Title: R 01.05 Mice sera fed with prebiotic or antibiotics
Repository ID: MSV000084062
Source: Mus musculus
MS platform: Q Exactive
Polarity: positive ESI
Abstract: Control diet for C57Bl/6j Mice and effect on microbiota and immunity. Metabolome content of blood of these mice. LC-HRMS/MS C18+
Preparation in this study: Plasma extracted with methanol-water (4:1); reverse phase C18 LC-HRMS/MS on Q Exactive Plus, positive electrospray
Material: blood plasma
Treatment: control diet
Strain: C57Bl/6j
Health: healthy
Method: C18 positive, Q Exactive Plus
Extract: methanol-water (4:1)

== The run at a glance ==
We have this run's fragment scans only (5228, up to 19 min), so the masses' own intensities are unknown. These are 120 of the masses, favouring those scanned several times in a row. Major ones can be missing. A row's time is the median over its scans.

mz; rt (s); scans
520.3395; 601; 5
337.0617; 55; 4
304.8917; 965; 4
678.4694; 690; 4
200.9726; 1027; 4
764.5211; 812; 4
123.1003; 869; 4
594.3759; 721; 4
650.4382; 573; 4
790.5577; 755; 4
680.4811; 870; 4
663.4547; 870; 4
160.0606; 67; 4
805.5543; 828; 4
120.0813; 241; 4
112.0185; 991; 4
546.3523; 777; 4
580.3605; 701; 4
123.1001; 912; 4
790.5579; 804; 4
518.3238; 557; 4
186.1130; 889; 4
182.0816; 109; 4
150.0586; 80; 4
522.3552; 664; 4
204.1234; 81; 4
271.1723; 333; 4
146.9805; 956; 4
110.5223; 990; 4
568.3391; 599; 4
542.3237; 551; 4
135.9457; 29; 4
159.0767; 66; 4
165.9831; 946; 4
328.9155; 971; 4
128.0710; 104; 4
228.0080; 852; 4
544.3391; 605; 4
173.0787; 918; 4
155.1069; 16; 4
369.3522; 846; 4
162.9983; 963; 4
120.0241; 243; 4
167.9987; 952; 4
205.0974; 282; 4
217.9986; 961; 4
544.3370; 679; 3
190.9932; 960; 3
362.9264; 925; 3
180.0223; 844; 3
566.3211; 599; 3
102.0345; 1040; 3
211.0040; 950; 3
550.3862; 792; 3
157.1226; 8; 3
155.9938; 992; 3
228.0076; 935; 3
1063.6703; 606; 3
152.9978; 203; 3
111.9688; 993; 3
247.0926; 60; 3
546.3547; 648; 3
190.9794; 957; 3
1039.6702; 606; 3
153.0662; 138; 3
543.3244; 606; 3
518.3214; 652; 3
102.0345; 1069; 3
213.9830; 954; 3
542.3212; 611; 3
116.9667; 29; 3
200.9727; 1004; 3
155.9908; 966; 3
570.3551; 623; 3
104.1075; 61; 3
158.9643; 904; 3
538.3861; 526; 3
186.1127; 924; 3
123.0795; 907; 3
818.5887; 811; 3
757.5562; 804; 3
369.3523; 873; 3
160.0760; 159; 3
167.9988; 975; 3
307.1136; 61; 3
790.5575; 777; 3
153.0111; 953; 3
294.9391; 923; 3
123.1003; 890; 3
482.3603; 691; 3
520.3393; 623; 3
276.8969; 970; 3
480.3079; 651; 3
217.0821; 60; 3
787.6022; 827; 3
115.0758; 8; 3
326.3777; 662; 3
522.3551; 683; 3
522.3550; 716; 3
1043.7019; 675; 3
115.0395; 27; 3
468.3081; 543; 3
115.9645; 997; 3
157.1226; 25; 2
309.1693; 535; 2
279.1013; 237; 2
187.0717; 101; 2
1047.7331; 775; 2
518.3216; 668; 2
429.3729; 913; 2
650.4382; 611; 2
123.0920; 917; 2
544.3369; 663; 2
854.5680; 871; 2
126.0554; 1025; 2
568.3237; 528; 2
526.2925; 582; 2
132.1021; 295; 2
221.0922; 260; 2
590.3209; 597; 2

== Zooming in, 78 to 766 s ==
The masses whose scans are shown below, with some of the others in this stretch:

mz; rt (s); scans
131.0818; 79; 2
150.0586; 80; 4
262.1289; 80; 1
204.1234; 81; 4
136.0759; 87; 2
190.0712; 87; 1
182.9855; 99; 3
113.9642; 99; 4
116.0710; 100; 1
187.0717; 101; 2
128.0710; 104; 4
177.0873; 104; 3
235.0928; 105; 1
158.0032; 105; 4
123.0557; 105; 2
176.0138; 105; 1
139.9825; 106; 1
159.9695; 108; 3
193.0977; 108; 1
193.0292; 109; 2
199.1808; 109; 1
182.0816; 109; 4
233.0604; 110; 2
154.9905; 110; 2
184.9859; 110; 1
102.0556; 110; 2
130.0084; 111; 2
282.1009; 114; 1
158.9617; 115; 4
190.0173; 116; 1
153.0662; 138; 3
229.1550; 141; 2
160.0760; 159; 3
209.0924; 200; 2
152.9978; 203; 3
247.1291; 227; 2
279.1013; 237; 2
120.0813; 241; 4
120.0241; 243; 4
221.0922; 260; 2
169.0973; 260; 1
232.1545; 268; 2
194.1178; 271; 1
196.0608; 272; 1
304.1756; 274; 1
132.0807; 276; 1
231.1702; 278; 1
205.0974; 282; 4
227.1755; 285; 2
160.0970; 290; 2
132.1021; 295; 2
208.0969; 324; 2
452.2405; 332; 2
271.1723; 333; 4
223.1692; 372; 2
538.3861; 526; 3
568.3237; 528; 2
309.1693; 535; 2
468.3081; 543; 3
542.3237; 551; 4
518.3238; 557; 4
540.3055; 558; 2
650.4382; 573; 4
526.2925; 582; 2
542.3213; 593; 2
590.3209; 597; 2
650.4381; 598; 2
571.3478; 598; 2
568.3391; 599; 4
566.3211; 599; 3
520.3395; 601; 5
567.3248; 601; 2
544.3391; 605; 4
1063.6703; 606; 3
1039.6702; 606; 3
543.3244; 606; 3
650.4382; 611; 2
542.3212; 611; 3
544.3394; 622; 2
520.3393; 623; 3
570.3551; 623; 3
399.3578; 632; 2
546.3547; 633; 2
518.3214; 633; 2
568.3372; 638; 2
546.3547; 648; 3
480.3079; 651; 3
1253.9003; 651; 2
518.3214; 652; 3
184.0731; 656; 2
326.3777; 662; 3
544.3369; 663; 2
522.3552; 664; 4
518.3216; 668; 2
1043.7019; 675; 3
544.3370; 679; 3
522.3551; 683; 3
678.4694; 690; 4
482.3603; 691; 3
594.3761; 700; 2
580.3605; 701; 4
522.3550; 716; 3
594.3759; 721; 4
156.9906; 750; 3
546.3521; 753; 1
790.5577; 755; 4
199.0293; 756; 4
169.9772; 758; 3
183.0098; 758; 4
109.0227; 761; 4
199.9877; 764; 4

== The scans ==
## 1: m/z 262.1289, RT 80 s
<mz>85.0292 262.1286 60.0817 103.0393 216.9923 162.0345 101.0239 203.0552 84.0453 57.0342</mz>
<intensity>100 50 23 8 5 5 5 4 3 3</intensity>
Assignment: Lipid CAR 4:1;O2 (C11H19NO6, [M+H]+), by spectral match. The places of the oxygens and of any double bond are not determined. Belongs to acylcarnitine.
Peaks:
  m/z 262.1286 precursor
  m/z 203.0552 C8H11O6+
  m/z 103.0393 C4H7O3+
  m/z 101.0239 C4H5O3+
  m/z 85.0292 C4H5O2+
  m/z 60.0817 C3H10N+
  m/z 57.0342 C3H5O+

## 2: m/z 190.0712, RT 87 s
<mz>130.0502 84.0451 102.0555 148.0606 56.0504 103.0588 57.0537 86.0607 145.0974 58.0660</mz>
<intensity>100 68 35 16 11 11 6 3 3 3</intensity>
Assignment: N-acetyl-dl-glutamic acid, C7H11NO5, [M+H]+, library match (level 2). SMILES CC(=O)NC(CCC(=O)O)C(=O)O Regioisomers cannot be ruled out by MS2.
Peaks:
  m/z 148.0606 C5H10NO4+
  m/z 130.0502 C5H8NO3+ from *CC(NC(C)=O)C(=O)O
  m/z 102.0555 C4H8NO2+
  m/z 84.0451 C4H6NO+
  m/z 56.0504 C3H6N+

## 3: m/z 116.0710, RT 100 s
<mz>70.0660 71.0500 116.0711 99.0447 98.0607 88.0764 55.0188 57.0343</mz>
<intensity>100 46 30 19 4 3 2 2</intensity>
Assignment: Composition C5H10NO2+; not identified further. (p = 1.00).
Peaks:
  m/z 116.0711 precursor
  m/z 99.0447 C5H7O2+
  m/z 71.0500 C4H7O+
  m/z 70.0660 C4H8N+

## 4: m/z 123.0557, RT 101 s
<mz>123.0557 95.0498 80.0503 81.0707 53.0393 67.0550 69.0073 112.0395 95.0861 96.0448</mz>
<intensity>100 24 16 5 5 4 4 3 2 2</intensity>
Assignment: Composition C6H7N2O+; not identified further.

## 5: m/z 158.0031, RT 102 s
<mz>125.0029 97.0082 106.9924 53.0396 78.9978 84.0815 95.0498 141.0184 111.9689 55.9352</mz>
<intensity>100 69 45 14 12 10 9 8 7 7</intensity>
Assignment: By mass alone: 53.0396 C4H5+. No formula scored well. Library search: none.

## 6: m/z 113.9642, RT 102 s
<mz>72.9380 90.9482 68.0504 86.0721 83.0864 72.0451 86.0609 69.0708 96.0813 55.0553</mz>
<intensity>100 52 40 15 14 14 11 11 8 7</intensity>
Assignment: Reads as iron adduct ion (FeC2H4NO+). (p = 0.97)

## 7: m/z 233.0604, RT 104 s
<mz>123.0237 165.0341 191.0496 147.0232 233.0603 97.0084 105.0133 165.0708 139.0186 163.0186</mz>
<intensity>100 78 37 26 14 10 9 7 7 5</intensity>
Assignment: Neutral losses: C2H2O to 191.0496. Ranked ion formulas (unconfirmed): C16H9O2+ 0.30. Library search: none.

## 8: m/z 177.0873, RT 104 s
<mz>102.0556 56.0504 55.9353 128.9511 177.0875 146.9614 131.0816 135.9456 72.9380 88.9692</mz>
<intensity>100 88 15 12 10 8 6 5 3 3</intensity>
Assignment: [M+H]+ of C6H12N2O4; best candidate, uncertain: Ethylenediaminediacetic acid, O=C(O)CNCCNCC(=O)O. (p = 0.70). Class: Carboxylic acids and derivatives.
Peaks:
  m/z 177.0875 precursor
  m/z 131.0816 C5H11N2O2+
  m/z 102.0556 C4H8NO2+
  m/z 56.0504 C3H6N+
Ranked candidates for C6H12N2O4 [M+H]+:
  Ethylenediaminediacetic acid, O=C(O)CNCCNCC(=O)O, p=0.70
  2-amino-4-(2-aminoacetyl)oxybutanoic acid, NCC(=O)OCCC(N)C(=O)O, p=0.05
  something else, p=0.25

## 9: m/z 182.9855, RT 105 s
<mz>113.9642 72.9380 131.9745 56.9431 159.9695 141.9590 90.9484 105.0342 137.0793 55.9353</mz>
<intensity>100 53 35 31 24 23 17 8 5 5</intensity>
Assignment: Likely inorganic or metal-containing ion. (p = 0.80)

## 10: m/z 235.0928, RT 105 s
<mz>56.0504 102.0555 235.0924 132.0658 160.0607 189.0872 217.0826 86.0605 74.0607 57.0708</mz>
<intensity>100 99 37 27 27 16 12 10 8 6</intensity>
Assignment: [M+H]+ of C8H14N2O6, probably Ethylenediaminetriacetic acid, O=C(O)CNCCN(CC(=O)O)CC(=O)O. (p = 0.70). Class: Carboxylic acids and derivatives.
Peaks:
  m/z 235.0924 precursor
  m/z 217.0826 C8H13N2O5+
  m/z 189.0872 C7H13N2O4+
  m/z 160.0607 C6H10NO4+ from *CCN(CC(=O)O)CC(=O)O
  m/z 132.0658 C5H10NO3+
  m/z 102.0555 C4H8NO2+ from *CCNCC(=O)O
  m/z 86.0605 C4H8NO+
  m/z 74.0607 C3H8NO+
  m/z 57.0708 C4H9+
  m/z 56.0504 C3H6N+
Ranked candidates for C8H14N2O6 [M+H]+:
  Ethylenediaminetriacetic acid, O=C(O)CNCCN(CC(=O)O)CC(=O)O, p=0.70
  something else, p=0.30

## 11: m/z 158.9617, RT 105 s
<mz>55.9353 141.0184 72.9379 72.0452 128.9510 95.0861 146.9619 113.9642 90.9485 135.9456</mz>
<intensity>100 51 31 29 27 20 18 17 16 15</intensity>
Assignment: Likely salt cluster ion. (p = 0.97)

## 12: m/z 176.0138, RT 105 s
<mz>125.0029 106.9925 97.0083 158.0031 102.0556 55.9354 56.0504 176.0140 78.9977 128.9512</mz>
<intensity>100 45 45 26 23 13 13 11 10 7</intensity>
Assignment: Neutral losses: H2O to 158.0031. By mass alone: 56.0504 C3H6N+. No formula scored well. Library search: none.

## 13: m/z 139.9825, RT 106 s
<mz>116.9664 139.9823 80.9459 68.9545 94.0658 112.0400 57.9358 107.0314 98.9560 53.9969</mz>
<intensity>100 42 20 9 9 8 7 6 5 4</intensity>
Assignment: Likely inorganic or metal-containing ion. (p = 0.80)

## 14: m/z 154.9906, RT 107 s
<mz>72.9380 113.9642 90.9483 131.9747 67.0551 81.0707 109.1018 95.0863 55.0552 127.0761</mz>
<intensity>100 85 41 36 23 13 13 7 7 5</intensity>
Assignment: Reads as iron adduct ion (FeC4H7N2O+). (p = 0.95)

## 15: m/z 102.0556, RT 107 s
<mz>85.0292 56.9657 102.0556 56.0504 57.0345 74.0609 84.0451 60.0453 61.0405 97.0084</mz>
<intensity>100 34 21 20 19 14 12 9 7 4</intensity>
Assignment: Likely formula C4H7NO2 ([M+H]+, ion C4H8NO2+). (p = 0.74).
Peaks:
  m/z 102.0556 precursor
  m/z 85.0292 C4H5O2+
  m/z 84.0451 C4H6NO+
  m/z 74.0609 C3H8NO+
  m/z 60.0453 C2H6NO+
  m/z 57.0345 C3H5O+
  m/z 56.0504 C3H6N+
Ranked candidates for C4H7NO2 [M+H]+:
  Acetoacetamide, CC(=O)CC(N)=O, p=0.27
  something else, p=0.73

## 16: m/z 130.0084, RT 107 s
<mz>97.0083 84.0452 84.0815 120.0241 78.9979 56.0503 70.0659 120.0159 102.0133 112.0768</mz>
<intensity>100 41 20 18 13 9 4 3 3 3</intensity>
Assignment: Reads as aluminium adduct ion (AlC3H5NO3+). (p = 0.52)

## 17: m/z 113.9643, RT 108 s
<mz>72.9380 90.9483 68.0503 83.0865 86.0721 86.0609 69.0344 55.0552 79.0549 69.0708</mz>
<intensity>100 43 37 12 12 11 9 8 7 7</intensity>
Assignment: Reads as iron adduct ion (FeC2H4NO+). (p = 0.97)

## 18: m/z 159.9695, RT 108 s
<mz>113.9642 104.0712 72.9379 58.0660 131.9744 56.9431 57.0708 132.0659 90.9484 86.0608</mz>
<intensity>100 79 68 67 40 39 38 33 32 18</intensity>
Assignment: Likely inorganic or metal-containing ion. (p = 0.80)

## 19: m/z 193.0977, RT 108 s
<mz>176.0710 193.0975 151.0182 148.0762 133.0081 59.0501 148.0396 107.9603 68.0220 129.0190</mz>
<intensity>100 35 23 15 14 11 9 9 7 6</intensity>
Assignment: Best ion formula, uncertain: C10H13N2O2+. (p = 0.68).
Peaks:
  m/z 193.0975 precursor
  m/z 176.0710 C10H10NO2+
  m/z 148.0762 C9H10NO+
  m/z 148.0396 C8H6NO2+
  m/z 59.0501 C3H7O+
Ranked candidates for C10H12N2O2 [M+H]+:
  3-(2-aminoethyl)-5-hydroxy-1,3-dihydroindol-2-one, NCCC1C(=O)Nc2ccc(O)cc21, p=0.33
  something else, p=0.67

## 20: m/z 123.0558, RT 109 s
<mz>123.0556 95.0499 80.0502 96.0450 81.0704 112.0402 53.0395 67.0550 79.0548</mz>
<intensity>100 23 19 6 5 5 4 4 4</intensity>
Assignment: Composition C6H7N2O+; not identified further.

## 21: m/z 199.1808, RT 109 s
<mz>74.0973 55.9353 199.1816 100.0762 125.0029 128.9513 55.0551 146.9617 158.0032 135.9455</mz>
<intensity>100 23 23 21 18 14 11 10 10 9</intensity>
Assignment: Best ion formula, uncertain: C11H23N2O+. (p = 0.57).
Peaks:
  m/z 199.1816 precursor
  m/z 100.0762 C5H10NO+
  m/z 74.0973 C4H12N+
  m/z 55.0551 C4H7+
Ranked candidates for C11H22N2O [M+H]+:
  3-cyclohexyl-1,1-diethylurea, CCN(CC)C(=O)NC1CCCCC1, p=0.35
  something else, p=0.65

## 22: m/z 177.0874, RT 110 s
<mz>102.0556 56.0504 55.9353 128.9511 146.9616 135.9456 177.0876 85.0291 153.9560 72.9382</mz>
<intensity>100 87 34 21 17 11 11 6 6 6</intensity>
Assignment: [M+H]+ of C6H12N2O4; best candidate, uncertain: Ethylenediaminediacetic acid, O=C(O)CNCCNCC(=O)O. (p = 0.70).
Peaks:
  m/z 177.0876 precursor
  m/z 102.0556 C4H8NO2+
  m/z 85.0291 C4H5O2+
  m/z 56.0504 C3H6N+
Ranked candidates for C6H12N2O4 [M+H]+:
  Ethylenediaminediacetic acid, O=C(O)CNCCNCC(=O)O, p=0.70
  2-amino-4-(2-aminoacetyl)oxybutanoic acid, NCC(=O)OCCC(N)C(=O)O, p=0.05
  something else, p=0.25

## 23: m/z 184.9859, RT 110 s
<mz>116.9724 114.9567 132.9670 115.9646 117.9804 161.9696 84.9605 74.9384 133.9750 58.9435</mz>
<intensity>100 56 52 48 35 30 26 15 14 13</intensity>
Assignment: Likely inorganic or metal-containing ion. (p = 0.80)

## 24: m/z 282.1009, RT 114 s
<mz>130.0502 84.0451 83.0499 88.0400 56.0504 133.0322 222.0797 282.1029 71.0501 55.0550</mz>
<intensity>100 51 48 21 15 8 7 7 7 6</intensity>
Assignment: Likely formula C10H19NO6S ([M+H]+, ion C10H20NO6S+). (p = 0.94). Class: Carboxylic acids and derivatives.
Peaks:
  m/z 282.1029 precursor
  m/z 222.0797 C8H16NO4S+
  m/z 133.0322 C5H9O2S+
  m/z 130.0502 C5H8NO3+
  m/z 88.0400 C3H6NO2+
  m/z 84.0451 C4H6NO+
  m/z 83.0499 C5H7O+
  m/z 71.0501 C4H7O+
  m/z 56.0504 C3H6N+
  m/z 55.0550 C4H7+
Ranked candidates for C10H19NO6S [M+H]+:
  CC(=O)NC(CSCCC(O)C(O)CO)C(=O)O (in silico), p=0.08
  CC(=O)NC(CSCC(O)C(C)(O)CO)C(=O)O (in silico), p=0.06
  something else, p=0.86

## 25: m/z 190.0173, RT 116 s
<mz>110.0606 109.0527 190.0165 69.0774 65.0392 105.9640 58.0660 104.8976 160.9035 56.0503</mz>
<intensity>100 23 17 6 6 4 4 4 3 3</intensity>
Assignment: Likely formula C6H7NO4S ([M+H]+, ion C6H8NO4S+). (p = 0.96).
Peaks:
  m/z 190.0165 precursor
  m/z 110.0606 C6H8NO+
  m/z 109.0527 C6H7NO+•
  m/z 65.0392 C5H5+
Ranked candidates for C6H7NO4S [M+H]+:
  2-Aminophenyl sulfate, Nc1ccccc1OS(=O)(=O)O, p=0.09
  4-aminophenyl hydrogen sulfate, Nc1ccc(OS(=O)(=O)O)cc1, p=0.06
  something else, p=0.85

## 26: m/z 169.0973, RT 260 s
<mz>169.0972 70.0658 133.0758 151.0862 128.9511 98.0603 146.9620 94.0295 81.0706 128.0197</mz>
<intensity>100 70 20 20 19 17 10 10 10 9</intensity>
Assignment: Composition C8H13N2O2+; not identified further. (p = 0.93).
Peaks:
  m/z 169.0972 precursor
  m/z 151.0862 C8H11N2O+
  m/z 133.0758 C8H9N2+
  m/z 98.0603 C5H8NO+
  m/z 94.0295 C5H4NO+
  m/z 81.0706 C6H9+
  m/z 70.0658 C4H8N+
Ranked candidates for C8H12N2O2 [M+H]+:
  Cyclo(-Ala-Pro), CC1N=C(O)C2CCCN2C1=O, p=0.21
  2-[5-(2-hydroxyethyl)pyrazin-2-yl]ethanol, OCCc1cnc(CCO)cn1, p=0.03
  something else, p=0.76

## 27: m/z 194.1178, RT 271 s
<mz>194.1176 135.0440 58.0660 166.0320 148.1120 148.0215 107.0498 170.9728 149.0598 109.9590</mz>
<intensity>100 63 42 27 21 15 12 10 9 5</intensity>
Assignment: Likely formula C11H15NO2 ([M+H]+, ion C11H16NO2+). (p = 0.91).
Peaks:
  m/z 194.1176 precursor
  m/z 149.0598 C9H9O2+
  m/z 148.1120 C10H14N+
  m/z 135.0440 C8H7O2+
  m/z 107.0498 C7H7O+
  m/z 58.0660 C3H8N+

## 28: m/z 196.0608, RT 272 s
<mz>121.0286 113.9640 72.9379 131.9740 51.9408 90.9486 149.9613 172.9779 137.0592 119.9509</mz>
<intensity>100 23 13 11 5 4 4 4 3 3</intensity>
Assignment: Composition C9H10NO4+; not identified further. (p = 1.00).
Peaks:
  m/z 121.0286 C7H5O2+

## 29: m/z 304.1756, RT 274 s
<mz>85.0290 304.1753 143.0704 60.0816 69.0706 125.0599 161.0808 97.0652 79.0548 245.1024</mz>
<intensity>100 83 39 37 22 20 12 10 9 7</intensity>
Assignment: [M+H]+ of CAR 7:1;O2, C14H25NO6 (rule-based lipid annotation). The places of the oxygens and of any double bond are not determined.
Peaks:
  m/z 304.1753 precursor
  m/z 245.1024 C11H17O6+
  m/z 161.0808 C7H13O4+
  m/z 143.0704 C7H11O3+
  m/z 125.0599 C7H9O2+
  m/z 97.0652 C6H9O+
  m/z 85.0290 C4H5O2+
  m/z 79.0548 C6H7+
  m/z 69.0706 C5H9+
  m/z 60.0816 C3H10N+

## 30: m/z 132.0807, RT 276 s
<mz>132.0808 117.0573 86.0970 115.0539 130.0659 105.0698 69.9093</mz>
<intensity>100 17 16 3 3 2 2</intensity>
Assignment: Composition C9H10N+; not identified further. (p = 1.00). Class: Indoles and derivatives.
Peaks:
  m/z 132.0808 precursor
  m/z 117.0573 C8H7N+•
  m/z 115.0539 C9H7+
  m/z 105.0698 C8H9+

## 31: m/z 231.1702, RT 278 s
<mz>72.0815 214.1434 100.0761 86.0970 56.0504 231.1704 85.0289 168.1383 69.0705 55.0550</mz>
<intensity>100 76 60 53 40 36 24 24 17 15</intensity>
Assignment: Likely formula C11H22N2O3 ([M+H]+, ion C11H23N2O3+). (p = 0.97). Class: Carboxylic acids and derivatives.
Peaks:
  m/z 231.1704 precursor
  m/z 168.1383 C10H18NO+
  m/z 100.0761 C5H10NO+
  m/z 86.0970 C5H12N+
  m/z 85.0289 C4H5O2+
  m/z 72.0815 C4H10N+
  m/z 69.0705 C5H9+
  m/z 56.0504 C3H6N+
  m/z 55.0550 C4H7+
Ranked candidates for C11H22N2O3 [M+H]+:
  Valylleucine, CC(C)CC(NC(=O)C(N)C(C)C)C(=O)O, p=0.15
  ValylIsoleucine, CCC(C)C(NC(=O)C(N)C(C)C)C(=O)O, p=0.09
  something else, p=0.76

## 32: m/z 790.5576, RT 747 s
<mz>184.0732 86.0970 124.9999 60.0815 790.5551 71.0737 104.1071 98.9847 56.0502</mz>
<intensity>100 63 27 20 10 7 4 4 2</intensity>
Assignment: Tentatively the lipid PC 34:2;O2 (C42H80NO10P, [M+H]+). (p = 0.64).
Peaks:
  m/z 790.5551 precursor
  m/z 184.0732 C5H15NO4P+
  m/z 124.9999 C2H6O4P+
  m/z 104.1071 C5H14NO+
  m/z 86.0970 C5H12N+
  m/z 60.0815 C3H10N+

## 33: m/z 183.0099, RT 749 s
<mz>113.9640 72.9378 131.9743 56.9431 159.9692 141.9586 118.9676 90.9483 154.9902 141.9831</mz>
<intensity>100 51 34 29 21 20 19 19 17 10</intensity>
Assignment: Likely inorganic or metal-containing ion. (p = 0.80)

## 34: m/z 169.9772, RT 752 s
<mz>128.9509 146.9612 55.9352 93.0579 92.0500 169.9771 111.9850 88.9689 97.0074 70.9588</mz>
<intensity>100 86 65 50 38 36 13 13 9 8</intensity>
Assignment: Likely inorganic or metal-containing ion. (p = 0.80)

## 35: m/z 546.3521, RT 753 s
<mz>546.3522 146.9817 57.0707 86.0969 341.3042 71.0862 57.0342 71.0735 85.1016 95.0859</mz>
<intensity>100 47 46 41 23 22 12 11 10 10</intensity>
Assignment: Likely formula C26H54NO7P ([M+Na]+, ion C26H54NNaO7P+). (p = 0.96). Class: Glycerophospholipids.
Peaks:
  m/z 546.3522 precursor
  m/z 146.9817 C2H5NaO4P+
  m/z 95.0859 C7H11+
  m/z 86.0969 C5H12N+
  m/z 85.1016 C6H13+
  m/z 71.0862 C5H11+
  m/z 57.0707 C4H9+
  m/z 57.0342 C3H5O+

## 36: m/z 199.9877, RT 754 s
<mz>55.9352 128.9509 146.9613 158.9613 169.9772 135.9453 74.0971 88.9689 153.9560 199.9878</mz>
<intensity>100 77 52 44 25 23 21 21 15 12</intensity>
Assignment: Likely inorganic or metal-containing ion. (p = 0.80)

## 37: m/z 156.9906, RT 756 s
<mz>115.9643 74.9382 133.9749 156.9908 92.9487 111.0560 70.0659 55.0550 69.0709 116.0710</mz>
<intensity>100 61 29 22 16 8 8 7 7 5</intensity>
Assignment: Likely inorganic or metal-containing ion. (p = 0.80)

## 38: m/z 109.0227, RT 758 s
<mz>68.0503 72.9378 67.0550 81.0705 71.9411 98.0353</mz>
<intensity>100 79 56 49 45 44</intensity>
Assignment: Likely inorganic or metal-containing ion. This scan alone may not settle the call. (p = 0.78)

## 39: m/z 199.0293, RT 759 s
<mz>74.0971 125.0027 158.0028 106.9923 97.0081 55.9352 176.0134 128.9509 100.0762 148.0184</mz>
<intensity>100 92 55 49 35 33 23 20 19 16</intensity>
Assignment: No formula scored well. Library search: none.

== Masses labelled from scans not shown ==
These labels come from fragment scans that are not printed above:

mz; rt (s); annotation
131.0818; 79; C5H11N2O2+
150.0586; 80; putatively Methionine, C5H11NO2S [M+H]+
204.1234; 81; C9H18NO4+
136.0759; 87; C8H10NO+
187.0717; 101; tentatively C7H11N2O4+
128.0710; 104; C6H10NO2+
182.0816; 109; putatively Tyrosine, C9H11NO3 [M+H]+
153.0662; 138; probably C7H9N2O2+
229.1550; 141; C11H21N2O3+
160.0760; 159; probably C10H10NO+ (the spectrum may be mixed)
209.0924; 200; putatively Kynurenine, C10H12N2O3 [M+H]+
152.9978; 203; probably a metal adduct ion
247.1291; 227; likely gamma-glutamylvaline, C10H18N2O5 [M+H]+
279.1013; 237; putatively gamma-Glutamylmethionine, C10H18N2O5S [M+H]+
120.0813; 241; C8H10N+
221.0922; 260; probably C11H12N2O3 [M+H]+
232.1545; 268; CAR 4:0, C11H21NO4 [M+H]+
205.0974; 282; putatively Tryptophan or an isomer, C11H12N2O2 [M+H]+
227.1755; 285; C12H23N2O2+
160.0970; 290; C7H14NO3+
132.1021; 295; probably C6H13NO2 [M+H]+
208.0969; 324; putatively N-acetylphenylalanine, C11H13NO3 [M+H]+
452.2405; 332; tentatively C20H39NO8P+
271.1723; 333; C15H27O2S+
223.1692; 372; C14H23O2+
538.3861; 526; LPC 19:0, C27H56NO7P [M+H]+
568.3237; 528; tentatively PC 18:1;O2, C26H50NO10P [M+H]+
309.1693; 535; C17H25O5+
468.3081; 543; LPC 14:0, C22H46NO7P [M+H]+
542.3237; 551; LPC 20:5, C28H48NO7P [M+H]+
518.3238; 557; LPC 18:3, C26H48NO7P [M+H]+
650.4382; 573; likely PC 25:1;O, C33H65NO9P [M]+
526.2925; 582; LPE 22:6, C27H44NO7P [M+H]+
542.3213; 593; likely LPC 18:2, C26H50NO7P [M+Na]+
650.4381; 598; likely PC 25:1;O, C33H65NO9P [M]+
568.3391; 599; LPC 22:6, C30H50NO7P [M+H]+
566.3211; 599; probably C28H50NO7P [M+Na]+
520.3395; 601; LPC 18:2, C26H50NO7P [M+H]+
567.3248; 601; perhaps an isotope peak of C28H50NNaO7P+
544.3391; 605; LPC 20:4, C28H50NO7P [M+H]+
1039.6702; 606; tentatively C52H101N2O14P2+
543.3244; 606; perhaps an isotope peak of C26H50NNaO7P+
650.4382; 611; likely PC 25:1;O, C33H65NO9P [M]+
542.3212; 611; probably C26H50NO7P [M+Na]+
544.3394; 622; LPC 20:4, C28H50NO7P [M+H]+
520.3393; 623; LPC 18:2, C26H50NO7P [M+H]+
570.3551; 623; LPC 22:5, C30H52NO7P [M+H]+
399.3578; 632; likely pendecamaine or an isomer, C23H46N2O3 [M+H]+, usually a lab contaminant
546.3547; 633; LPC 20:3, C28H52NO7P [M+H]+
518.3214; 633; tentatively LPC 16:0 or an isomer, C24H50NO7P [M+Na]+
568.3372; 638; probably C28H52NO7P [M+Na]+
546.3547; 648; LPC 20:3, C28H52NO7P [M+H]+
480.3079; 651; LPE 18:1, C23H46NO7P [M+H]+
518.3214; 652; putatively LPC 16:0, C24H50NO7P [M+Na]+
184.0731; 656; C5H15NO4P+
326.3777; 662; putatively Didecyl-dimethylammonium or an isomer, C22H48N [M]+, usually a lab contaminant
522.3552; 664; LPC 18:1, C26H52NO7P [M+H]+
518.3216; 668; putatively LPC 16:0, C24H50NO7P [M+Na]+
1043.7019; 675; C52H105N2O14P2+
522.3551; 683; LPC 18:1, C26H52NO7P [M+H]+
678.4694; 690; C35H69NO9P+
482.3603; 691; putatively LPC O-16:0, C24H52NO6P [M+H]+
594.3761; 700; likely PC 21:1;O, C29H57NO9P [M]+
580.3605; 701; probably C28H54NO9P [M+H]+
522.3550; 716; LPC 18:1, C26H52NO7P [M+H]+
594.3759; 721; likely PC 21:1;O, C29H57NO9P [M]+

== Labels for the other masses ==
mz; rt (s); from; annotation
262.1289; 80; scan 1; putatively CAR 4:1;O2, C11H19NO6 [M+H]+
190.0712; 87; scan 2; putatively N-acetyl-dl-glutamic acid, C7H11NO5 [M+H]+
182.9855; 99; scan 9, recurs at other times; probably an inorganic or metal-containing ion (perhaps background, or a peak's tail)
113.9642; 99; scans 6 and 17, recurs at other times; probably an iron adduct ion (perhaps background, or a peak's tail)
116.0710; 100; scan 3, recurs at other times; C5H10NO2+ (perhaps background, or a peak's tail)
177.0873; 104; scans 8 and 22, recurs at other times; tentatively Ethylenediaminediacetic acid, C6H12N2O4 [M+H]+ (perhaps background, or a peak's tail)
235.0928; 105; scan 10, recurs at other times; likely Ethylenediaminetriacetic acid, C8H14N2O6 [M+H]+ (perhaps background, or a peak's tail)
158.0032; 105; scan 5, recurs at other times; unknown (perhaps background, or a peak's tail)
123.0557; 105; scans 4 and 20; probably C6H7N2O+
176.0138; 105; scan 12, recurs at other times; unknown (perhaps background, or a peak's tail)
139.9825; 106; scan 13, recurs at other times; probably an inorganic or metal-containing ion (perhaps background, or a peak's tail)
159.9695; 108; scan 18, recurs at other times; probably an inorganic or metal-containing ion (perhaps background, or a peak's tail)
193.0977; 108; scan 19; tentatively C10H13N2O2+
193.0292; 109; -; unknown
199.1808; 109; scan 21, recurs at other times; tentatively C11H23N2O+ (perhaps background, or a peak's tail)
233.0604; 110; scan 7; unknown
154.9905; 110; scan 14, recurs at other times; probably an iron adduct ion (perhaps background, or a peak's tail)
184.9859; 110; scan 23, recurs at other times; probably an inorganic or metal-containing ion (perhaps background, or a peak's tail)
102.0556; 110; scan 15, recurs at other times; probably C4H7NO2 [M+H]+ (perhaps background, or a peak's tail)
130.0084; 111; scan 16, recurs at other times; probably an aluminium adduct ion (perhaps background, or a peak's tail)
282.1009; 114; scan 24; probably C10H19NO6S [M+H]+
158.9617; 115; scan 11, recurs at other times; probably a salt cluster ion (perhaps background, or a peak's tail)
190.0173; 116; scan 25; probably C6H7NO4S [M+H]+
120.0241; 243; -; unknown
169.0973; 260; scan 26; C8H13N2O2+
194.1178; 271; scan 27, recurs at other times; probably C11H15NO2 [M+H]+ (perhaps background, or a peak's tail)
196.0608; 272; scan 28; C9H10NO4+
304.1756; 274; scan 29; CAR 7:1;O2, C14H25NO6 [M+H]+
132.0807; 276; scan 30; C9H10N+
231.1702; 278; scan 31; probably C11H22N2O3 [M+H]+
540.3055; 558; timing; probably [M+Na]+ of the molecule that gives 518.3238 (LPC 18:3)
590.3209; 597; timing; probably [M+Na]+ of the molecule that gives 568.3391 (LPC 22:6)
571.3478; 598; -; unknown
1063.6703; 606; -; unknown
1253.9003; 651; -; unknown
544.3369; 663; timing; probably [M+Na]+ of the molecule that gives 522.3552 (LPC 18:1)
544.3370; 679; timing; probably [M+Na]+ of the molecule that gives 522.3551 (LPC 18:1)
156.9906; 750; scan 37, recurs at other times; probably an inorganic or metal-containing ion (perhaps background, or a peak's tail)
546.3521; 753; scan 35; probably C26H54NO7P [M+Na]+
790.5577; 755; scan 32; tentatively PC 34:2;O2, C42H80NO10P [M+H]+
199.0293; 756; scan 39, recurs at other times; unknown (perhaps background, or a peak's tail)
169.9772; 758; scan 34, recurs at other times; probably an inorganic or metal-containing ion (perhaps background, or a peak's tail)
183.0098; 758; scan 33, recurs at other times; probably an inorganic or metal-containing ion (perhaps background, or a peak's tail)
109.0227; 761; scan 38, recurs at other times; probably an inorganic or metal-containing ion (perhaps background, or a peak's tail)
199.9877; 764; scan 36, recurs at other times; probably an inorganic or metal-containing ion (perhaps background, or a peak's tail)

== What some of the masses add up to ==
- At 557 s, 2 masses probably come from one molecule, LPC 18:3 (C26H48NO7P): 518.3238 [M+H]+ and 540.3055 [M+Na]+.
- At 599 s, 2 masses probably come from one molecule, LPC 22:6 (C30H50NO7P): 568.3391 [M+H]+ and 590.3209 [M+Na]+.
- At 664 s, 2 masses probably come from one molecule, LPC 18:1 (C26H52NO7P): 522.3552 [M+H]+ and 544.3369 [M+Na]+.
- At 683 s, 2 masses probably come from one molecule, LPC 18:1 (C26H52NO7P): 522.3551 [M+H]+ and 544.3370 [M+Na]+.